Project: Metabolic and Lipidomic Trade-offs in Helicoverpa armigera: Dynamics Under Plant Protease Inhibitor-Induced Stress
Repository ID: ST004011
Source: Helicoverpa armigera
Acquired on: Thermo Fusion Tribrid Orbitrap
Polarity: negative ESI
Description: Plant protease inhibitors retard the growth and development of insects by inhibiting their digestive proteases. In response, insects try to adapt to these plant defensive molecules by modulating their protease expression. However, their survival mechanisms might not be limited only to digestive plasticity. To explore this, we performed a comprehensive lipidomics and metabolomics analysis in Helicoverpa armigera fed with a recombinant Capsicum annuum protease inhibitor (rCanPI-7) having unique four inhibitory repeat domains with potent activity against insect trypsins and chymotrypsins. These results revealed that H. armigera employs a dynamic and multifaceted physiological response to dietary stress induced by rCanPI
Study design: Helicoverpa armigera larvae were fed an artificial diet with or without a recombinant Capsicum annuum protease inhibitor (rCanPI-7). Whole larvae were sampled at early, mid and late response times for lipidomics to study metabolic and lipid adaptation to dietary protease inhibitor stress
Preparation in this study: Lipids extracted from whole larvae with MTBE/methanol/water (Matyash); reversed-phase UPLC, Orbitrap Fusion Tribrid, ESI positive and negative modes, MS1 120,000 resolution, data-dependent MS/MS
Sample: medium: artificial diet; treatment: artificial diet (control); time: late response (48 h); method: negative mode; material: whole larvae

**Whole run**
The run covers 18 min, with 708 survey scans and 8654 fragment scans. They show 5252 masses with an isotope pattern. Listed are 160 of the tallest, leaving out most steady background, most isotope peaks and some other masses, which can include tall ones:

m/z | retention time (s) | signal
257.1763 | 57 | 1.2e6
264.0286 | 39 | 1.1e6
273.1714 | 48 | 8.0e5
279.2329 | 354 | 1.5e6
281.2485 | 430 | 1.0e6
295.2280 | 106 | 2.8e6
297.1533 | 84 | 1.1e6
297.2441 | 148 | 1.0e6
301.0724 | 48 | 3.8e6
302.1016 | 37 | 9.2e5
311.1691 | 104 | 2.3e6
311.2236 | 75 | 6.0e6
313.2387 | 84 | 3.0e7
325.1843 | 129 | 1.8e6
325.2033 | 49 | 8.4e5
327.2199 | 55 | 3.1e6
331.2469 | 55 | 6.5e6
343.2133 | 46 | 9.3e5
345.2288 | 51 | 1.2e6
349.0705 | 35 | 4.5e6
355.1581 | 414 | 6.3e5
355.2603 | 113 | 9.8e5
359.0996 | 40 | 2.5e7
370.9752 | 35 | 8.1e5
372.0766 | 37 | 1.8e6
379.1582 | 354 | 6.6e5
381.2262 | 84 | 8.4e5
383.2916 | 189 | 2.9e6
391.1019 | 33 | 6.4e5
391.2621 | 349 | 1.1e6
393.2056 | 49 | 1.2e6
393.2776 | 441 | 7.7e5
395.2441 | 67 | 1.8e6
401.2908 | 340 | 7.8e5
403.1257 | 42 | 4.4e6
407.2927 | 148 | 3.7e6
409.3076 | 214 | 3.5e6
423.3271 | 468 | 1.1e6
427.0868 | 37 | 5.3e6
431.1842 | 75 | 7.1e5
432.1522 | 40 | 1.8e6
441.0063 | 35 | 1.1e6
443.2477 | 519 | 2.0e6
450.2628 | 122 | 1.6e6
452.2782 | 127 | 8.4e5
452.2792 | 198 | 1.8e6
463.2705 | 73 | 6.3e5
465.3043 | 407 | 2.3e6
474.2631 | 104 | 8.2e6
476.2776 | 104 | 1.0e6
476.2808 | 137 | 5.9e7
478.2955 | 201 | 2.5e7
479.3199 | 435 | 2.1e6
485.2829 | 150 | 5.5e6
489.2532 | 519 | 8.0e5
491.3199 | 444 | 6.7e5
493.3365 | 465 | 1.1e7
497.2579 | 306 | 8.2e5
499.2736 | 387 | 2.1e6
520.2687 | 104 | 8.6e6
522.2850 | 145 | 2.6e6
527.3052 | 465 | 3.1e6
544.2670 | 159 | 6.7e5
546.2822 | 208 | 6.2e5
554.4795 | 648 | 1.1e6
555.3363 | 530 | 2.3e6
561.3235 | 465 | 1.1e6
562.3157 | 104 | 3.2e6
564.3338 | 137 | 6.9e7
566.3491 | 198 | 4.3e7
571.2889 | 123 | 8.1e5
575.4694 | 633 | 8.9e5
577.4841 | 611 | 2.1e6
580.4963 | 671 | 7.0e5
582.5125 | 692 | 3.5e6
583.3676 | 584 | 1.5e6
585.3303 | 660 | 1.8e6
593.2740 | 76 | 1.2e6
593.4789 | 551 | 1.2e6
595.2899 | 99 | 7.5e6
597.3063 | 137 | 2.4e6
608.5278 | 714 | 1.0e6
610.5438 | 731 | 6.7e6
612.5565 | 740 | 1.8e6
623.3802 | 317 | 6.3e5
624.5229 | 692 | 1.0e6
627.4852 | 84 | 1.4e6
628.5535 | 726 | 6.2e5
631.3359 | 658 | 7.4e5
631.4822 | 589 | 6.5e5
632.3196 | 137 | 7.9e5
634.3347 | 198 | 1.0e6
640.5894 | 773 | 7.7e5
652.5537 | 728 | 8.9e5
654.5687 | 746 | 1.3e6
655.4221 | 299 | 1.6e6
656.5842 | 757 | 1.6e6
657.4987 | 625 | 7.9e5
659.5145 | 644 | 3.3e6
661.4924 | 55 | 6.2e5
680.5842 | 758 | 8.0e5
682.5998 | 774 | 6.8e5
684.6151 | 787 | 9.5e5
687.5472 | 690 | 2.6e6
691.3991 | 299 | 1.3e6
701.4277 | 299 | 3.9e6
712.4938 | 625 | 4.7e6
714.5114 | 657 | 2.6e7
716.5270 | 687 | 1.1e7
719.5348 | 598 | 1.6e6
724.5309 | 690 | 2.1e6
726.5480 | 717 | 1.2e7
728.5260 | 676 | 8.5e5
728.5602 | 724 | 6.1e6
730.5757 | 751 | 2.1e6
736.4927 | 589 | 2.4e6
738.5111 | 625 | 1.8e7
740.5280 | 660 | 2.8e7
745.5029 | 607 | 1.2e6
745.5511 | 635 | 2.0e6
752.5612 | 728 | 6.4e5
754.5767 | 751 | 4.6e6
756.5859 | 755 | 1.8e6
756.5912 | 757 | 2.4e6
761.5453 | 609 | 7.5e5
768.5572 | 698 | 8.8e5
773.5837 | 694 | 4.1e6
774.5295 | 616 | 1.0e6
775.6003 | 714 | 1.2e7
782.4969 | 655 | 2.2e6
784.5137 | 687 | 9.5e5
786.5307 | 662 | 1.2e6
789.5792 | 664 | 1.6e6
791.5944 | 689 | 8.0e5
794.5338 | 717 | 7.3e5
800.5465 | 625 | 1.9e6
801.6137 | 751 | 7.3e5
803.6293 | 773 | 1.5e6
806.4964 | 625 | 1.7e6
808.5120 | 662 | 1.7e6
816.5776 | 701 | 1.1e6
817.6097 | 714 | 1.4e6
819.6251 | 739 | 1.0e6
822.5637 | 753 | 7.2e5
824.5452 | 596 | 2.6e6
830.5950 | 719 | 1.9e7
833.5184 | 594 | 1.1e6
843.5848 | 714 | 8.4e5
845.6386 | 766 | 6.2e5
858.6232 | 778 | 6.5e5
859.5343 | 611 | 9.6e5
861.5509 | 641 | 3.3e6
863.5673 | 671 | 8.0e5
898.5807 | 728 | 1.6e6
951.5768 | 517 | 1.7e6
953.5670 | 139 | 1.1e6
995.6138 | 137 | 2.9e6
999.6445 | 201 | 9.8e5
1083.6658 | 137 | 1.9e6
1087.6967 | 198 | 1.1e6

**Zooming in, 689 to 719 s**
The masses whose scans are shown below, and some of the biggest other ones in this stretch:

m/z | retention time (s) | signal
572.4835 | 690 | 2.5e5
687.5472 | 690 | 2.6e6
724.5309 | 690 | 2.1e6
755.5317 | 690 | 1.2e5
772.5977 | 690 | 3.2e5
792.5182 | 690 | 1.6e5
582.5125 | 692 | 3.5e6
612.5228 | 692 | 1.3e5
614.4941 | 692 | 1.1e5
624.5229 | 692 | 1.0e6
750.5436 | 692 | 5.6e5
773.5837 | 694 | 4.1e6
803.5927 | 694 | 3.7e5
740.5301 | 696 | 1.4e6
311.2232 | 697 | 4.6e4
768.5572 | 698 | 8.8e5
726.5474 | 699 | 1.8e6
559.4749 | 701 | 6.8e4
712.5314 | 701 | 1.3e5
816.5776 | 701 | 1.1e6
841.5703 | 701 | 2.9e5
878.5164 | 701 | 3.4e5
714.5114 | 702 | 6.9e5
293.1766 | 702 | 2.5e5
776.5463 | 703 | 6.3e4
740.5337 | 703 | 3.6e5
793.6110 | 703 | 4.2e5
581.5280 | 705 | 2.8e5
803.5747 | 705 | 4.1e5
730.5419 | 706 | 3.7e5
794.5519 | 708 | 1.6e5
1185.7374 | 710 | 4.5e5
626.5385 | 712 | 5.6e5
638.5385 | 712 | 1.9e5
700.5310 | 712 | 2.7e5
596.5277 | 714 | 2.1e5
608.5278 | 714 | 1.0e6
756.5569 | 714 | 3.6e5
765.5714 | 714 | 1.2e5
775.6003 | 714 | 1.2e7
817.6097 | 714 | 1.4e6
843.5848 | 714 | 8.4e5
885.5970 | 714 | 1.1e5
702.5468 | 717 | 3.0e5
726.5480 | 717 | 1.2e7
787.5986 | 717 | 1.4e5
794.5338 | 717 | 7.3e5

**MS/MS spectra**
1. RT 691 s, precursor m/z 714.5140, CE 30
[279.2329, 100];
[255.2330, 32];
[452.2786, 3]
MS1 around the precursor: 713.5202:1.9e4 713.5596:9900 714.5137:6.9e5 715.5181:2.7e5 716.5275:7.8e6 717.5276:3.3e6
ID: Likely formula C39H74NO8P ([M-H]-, ion C39H73NO8P-). (p = 0.99). Class: Glycerophospholipids.
Assigned peaks: 255.2330 C16H31O2-; 279.2329 C18H31O2-

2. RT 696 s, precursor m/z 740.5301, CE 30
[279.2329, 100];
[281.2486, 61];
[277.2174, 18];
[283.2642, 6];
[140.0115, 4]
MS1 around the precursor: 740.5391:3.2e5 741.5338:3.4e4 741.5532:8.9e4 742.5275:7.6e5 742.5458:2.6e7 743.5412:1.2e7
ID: Likely formula C41H76NO8P ([M-H]-, ion C41H75NO8P-). (p = 0.99). Class: Glycerophospholipids.
Assigned peaks: 277.2174 C18H29O2-; 279.2329 C18H31O2-; 281.2486 C18H33O2-; 283.2642 C18H35O2-

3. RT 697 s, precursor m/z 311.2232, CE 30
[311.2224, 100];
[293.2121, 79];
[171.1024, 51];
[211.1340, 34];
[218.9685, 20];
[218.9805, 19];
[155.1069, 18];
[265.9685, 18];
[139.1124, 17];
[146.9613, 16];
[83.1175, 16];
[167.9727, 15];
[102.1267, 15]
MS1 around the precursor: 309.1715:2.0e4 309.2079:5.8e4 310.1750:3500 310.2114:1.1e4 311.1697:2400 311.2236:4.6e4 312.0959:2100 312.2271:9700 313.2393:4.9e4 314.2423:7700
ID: Ion formula C18H31O4-; adduct and structure open. Possibly formed in the source. (p = 0.99).
Assigned peaks: 139.1124 C9H15O- (C9H16O3 lost); 155.1069 C9H15O2- (C9H16O2 lost); 171.1024 C9H15O3- (C9H16O lost); 211.1340 C12H19O3- (C6H12O lost); 293.2121 C18H29O3- (H2O lost); 311.2224 C18H31O4- (precursor)

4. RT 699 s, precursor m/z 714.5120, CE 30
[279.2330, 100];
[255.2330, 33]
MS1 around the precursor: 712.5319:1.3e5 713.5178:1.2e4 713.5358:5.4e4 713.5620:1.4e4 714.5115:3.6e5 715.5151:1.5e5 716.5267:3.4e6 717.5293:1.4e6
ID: [M-H]- of PE 16:0_18:2, C39H74NO8P (rule-based lipid annotation). Chain lengths come from the fragments; sn-positions and double-bond positions are open.
Assigned peaks: 255.2330 C16H31O2-; 279.2330 C18H31O2-

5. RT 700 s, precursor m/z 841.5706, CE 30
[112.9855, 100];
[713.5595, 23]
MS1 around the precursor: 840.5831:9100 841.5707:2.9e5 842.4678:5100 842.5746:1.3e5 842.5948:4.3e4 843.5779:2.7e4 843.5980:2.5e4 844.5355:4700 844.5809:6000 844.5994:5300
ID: Ion formula C43H83N2NaO10P-; adduct and structure open. Another ion of the same compound would help confirm this. (p = 0.93).
Assigned peaks: 112.9855 C2H2NaO4-

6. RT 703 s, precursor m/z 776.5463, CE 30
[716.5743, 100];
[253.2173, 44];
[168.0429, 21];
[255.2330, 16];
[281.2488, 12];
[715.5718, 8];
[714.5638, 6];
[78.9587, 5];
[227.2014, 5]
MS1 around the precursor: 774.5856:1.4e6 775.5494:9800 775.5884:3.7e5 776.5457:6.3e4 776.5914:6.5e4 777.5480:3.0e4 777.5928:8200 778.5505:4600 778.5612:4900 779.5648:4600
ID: Best ion formula, uncertain: C41H79NO10P-. The spectrum may be mixed.

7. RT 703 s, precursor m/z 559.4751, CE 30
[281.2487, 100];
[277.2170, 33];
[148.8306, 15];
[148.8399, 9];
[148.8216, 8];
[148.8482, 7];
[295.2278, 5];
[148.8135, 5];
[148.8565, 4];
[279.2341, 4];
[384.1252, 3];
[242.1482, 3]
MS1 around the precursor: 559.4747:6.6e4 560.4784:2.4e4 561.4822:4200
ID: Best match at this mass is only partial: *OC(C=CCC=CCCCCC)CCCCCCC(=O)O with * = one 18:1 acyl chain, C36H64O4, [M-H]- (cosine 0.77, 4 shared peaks). Ranked ion formulas (unconfirmed): C36H63O4- 0.68. If right, neutral C36H64O4, [M-H]-. If C36H63O4-: assigned product ions: 295.2278 C18H31O3-, 281.2487 C18H33O2-, 277.2170 C18H29O2-.

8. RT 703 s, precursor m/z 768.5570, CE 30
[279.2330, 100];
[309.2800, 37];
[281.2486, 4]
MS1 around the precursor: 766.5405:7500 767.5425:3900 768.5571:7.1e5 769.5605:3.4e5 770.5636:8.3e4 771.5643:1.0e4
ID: Level 3: PE 18:2_20:1 | C43H80NO8P | [M-H]-.
Assigned peaks: 279.2330 C18H31O2-; 309.2800 C20H37O2-

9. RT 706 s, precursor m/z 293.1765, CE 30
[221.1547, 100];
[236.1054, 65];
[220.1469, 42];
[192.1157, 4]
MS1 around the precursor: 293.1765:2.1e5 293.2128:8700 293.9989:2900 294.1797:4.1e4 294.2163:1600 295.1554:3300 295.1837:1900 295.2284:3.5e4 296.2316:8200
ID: Likely formula C17H26O4 ([M-H]-, ion C17H25O4-). (p = 0.98).
Candidates for C17H26O4 [M-H]-, with the chance of each: 36% CC(C)(C)C1=CC(O)(CCC(=O)O)C=C(C(C)(C)C)C1=O; 4% CCOC(=O)C1=CC(O)(C(C)(C)C)C(=O)C(C(C)(C)C)=C1; 4% (3,5-ditert-butyl-4-hydroxyphenyl) 3-hydroxypropanoate, CC(C)(C)c1cc(OC(=O)CCO)cc(C(C)(C)C)c1O; 56% not listed
Assigned peaks: 220.1469 C14H20O2-•; 221.1547 C14H21O2- (C3H4O2 lost); 236.1054 C13H16O4-•

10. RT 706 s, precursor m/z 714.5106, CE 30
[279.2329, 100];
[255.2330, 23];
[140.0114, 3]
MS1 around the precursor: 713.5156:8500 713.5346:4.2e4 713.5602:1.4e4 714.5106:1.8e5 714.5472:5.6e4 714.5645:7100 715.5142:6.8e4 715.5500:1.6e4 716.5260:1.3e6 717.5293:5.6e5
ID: Lipid: PE 16:0_18:2 (C39H74NO8P, [M-H]-). Chain lengths come from the fragments; sn-positions and double-bond positions are open.
Assigned peaks: 255.2330 C16H31O2-; 279.2329 C18H31O2-

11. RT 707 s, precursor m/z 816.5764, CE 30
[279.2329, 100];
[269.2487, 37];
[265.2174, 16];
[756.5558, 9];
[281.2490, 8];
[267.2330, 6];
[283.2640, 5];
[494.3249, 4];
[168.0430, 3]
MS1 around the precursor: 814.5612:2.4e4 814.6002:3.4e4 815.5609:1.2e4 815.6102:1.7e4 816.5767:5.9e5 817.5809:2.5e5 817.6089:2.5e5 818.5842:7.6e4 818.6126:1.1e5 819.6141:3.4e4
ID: PC 17:0_18:2, C43H82NO8P, [M+HCOO]-; phosphatidylcholine by its class-specific fragments.
Assigned peaks: 265.2174 C17H29O2-; 267.2330 C17H31O2-; 269.2487 C17H33O2-; 279.2329 C18H31O2-; 281.2490 C18H33O2-; 283.2640 C18H35O2-; 756.5558 C42H79NO8P- (C2H4O2 lost)

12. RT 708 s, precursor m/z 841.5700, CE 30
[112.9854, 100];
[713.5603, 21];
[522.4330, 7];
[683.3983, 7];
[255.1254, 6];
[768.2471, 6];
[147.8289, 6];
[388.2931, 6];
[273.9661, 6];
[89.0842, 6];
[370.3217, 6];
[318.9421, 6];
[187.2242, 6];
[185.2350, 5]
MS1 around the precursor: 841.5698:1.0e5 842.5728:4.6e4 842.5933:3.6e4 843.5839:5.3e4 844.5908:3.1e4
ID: Ion formula C43H83N2NaO10P-; adduct and structure open. Another ion of the same compound would help confirm this. (p = 0.94).
Assigned peaks: 112.9854 C2H2NaO4-; 683.3983 C33H61N2NaO9P- (C10H22O lost)

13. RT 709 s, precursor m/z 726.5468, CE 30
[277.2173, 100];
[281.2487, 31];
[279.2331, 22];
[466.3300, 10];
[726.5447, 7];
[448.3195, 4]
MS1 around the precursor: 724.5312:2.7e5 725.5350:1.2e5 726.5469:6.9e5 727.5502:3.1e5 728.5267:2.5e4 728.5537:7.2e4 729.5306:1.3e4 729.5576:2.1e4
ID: Likely formula C41H78NO7P ([M-H]-, ion C41H77NO7P-). (p = 0.97). Class: Glycerophospholipids.
Assigned peaks: 277.2173 C18H29O2-; 279.2331 C18H31O2-; 281.2487 C18H33O2-; 448.3195 C23H47NO5P-; 466.3300 C23H49NO6P-; 726.5447 C41H77NO7P- (precursor)

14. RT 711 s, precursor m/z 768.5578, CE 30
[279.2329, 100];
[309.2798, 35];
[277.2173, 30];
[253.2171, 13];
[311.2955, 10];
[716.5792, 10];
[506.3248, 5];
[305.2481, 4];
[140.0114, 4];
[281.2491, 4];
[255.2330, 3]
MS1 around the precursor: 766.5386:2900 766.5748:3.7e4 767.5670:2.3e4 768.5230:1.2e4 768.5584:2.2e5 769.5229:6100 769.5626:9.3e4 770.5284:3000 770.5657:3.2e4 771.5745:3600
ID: Lipid: PE 18:2_20:1 (C43H80NO8P, [M-H]-).
Assigned peaks: 253.2171 C16H29O2-; 277.2173 C18H29O2-; 279.2329 C18H31O2-; 305.2481 C20H33O2-; 309.2798 C20H37O2-; 311.2955 C20H39O2-; 506.3248 C25H49NO7P-

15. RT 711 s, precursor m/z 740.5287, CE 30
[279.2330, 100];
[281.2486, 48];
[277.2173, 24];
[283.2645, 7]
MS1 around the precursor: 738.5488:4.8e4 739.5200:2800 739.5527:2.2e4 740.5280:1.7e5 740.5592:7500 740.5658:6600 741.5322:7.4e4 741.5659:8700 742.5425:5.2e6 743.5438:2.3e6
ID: Lipid: PE 18:1_18:2 (C41H76NO8P, [M-H]-). Double-bond positions are not determined.
Assigned peaks: 277.2173 C18H29O2-; 279.2330 C18H31O2-; 281.2486 C18H33O2-; 283.2645 C18H35O2-

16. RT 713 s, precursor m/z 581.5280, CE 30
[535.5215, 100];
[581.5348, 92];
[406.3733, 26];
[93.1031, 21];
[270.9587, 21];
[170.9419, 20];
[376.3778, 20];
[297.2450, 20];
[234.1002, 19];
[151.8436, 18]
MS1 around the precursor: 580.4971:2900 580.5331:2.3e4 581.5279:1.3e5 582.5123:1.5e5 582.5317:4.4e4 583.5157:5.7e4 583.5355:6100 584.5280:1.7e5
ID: Ranked ion formulas (unconfirmed): C35H69N2O4- 0.52. If C35H69N2O4-: fragment formulas: 535.5215 C34H67N2O2-, 297.2450 C18H33O3-. Precursor loses CH2O2 to 535.5215.

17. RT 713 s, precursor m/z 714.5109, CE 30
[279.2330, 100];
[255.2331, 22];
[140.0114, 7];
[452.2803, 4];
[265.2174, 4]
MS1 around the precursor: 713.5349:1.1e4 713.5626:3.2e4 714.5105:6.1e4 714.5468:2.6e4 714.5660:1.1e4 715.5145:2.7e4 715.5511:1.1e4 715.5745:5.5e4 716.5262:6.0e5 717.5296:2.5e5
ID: phosphatidylethanolamine; PE 16:0_18:2; C39H74NO8P; [M-H]-.
Assigned peaks: 140.0114 C2H7NO4P-; 255.2331 C16H31O2-; 265.2174 C17H29O2-; 279.2330 C18H31O2-; 452.2803 C21H43NO7P-

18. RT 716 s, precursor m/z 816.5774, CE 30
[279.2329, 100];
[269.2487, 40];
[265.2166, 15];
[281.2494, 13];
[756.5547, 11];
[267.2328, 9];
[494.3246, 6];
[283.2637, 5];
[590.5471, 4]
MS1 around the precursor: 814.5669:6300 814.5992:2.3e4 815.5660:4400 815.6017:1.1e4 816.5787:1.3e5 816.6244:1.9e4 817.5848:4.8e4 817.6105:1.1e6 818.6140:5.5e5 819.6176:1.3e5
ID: The fragments point to phosphatidylcholine: PC 17:0_18:2, C43H82NO8P, [M+HCOO]-. Chain lengths come from the fragments; sn-positions and double-bond positions are open.
Assigned peaks: 265.2166 C17H29O2-; 267.2328 C17H31O2-; 269.2487 C17H33O2-; 279.2329 C18H31O2-; 281.2494 C18H33O2-; 283.2637 C18H35O2-; 494.3246 C24H49NO7P-; 756.5547 C42H79NO8P- (C2H4O2 lost)

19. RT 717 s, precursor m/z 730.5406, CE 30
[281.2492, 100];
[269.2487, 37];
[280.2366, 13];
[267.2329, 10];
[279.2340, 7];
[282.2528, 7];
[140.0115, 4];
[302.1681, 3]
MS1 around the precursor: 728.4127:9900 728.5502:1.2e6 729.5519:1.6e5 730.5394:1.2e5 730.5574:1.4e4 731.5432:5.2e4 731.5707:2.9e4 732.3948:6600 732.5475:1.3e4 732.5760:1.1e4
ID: Lipid: PE 17:0_18:1 (C40H78NO8P, [M-H]-). Double-bond positions are not determined.
Assigned peaks: 267.2329 C17H31O2-; 269.2487 C17H33O2-; 279.2340 C18H31O2-; 281.2492 C18H33O2-

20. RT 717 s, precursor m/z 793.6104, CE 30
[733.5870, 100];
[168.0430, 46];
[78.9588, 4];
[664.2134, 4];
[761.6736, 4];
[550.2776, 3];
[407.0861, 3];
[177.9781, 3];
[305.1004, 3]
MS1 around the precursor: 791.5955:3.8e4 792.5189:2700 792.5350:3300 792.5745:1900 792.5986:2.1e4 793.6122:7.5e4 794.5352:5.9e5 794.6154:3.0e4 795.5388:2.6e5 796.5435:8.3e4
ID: Likely the lipid SM 36:0;O3 (C41H85N2O7P, [M+HCOO]-). (p = 0.74).
Assigned peaks: 78.9588 O3P-; 168.0430 C4H11NO4P-; 733.5870 C40H82N2O7P- (C2H4O2 lost)

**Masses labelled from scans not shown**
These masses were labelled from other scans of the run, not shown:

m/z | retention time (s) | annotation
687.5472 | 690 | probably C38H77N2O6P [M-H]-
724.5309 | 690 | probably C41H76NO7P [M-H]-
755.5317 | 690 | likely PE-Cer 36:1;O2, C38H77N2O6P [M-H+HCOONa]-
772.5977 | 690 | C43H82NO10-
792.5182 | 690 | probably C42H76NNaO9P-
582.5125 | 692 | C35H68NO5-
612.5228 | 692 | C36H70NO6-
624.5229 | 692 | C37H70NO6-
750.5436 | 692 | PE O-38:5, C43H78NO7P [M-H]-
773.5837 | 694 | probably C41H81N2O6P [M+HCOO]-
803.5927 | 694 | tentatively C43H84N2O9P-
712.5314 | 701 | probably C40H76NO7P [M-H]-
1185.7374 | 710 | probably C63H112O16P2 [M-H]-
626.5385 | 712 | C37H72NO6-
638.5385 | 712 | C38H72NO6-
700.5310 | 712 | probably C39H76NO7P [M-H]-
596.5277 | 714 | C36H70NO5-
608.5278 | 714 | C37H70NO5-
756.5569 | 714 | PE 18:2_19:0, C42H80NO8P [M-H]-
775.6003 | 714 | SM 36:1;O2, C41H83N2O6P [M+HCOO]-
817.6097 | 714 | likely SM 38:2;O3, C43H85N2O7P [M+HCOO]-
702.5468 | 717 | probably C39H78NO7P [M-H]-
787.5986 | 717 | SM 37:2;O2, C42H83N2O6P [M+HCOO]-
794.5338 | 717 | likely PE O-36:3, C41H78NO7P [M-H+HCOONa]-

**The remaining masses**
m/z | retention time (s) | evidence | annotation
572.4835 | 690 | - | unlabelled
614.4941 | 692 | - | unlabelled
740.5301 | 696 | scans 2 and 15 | PE 18:1_18:2, C41H76NO8P [M-H]-
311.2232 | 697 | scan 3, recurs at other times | C18H31O4- (perhaps background, or a peak's tail)
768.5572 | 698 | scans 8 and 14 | PE 18:2_20:1, C43H80NO8P [M-H]-
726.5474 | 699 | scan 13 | probably C41H78NO7P [M-H]-
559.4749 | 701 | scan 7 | unlabelled
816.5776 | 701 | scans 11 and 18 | PC 17:0_18:2, C43H82NO8P [M+HCOO]-
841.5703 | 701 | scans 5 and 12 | probably C43H83N2NaO10P-
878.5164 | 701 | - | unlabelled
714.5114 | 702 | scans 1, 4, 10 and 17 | PE 16:0_18:2, C39H74NO8P [M-H]-
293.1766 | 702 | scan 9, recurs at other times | probably C17H26O4 [M-H]- (perhaps background, or a peak's tail)
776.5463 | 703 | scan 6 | tentatively C41H79NO10P- (the spectrum may be mixed)
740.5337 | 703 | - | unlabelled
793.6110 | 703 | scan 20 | likely SM 36:0;O3, C41H85N2O7P [M+HCOO]-
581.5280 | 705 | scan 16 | unlabelled
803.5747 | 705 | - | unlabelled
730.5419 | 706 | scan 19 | PE 17:0_18:1, C40H78NO8P [M-H]-
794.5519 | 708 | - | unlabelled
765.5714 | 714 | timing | probably [M+Cl]- of the molecule that gives 775.6003 (SM 36:1;O2)
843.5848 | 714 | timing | probably [M+HCOO+HCOONa]- of the molecule that gives 775.6003 (SM 36:1;O2)
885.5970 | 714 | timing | probably [M+HCOO+HCOONa]- of the molecule that gives 817.6097 (likely SM 38:2;O3)
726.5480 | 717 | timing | probably [M-H]- of the molecule that gives 794.5338 (likely PE O-36:3)

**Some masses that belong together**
- At 714 s, 3 masses probably come from one molecule, SM 36:1;O2 (C41H83N2O6P): 775.6003 [M+HCOO]-, 765.5714 [M+Cl]- and 843.5848 [M+HCOO+HCOONa]-.
- At 714 s, 2 masses probably come from one molecule, likely SM 38:2;O3 (C43H85N2O7P): 817.6097 [M+HCOO]- and 885.5970 [M+HCOO+HCOONa]-.
- At 717 s, 2 masses probably come from one molecule, likely PE O-36:3 (C41H78NO7P): 794.5338 [M-H+HCOONa]- and 726.5480 [M-H]-.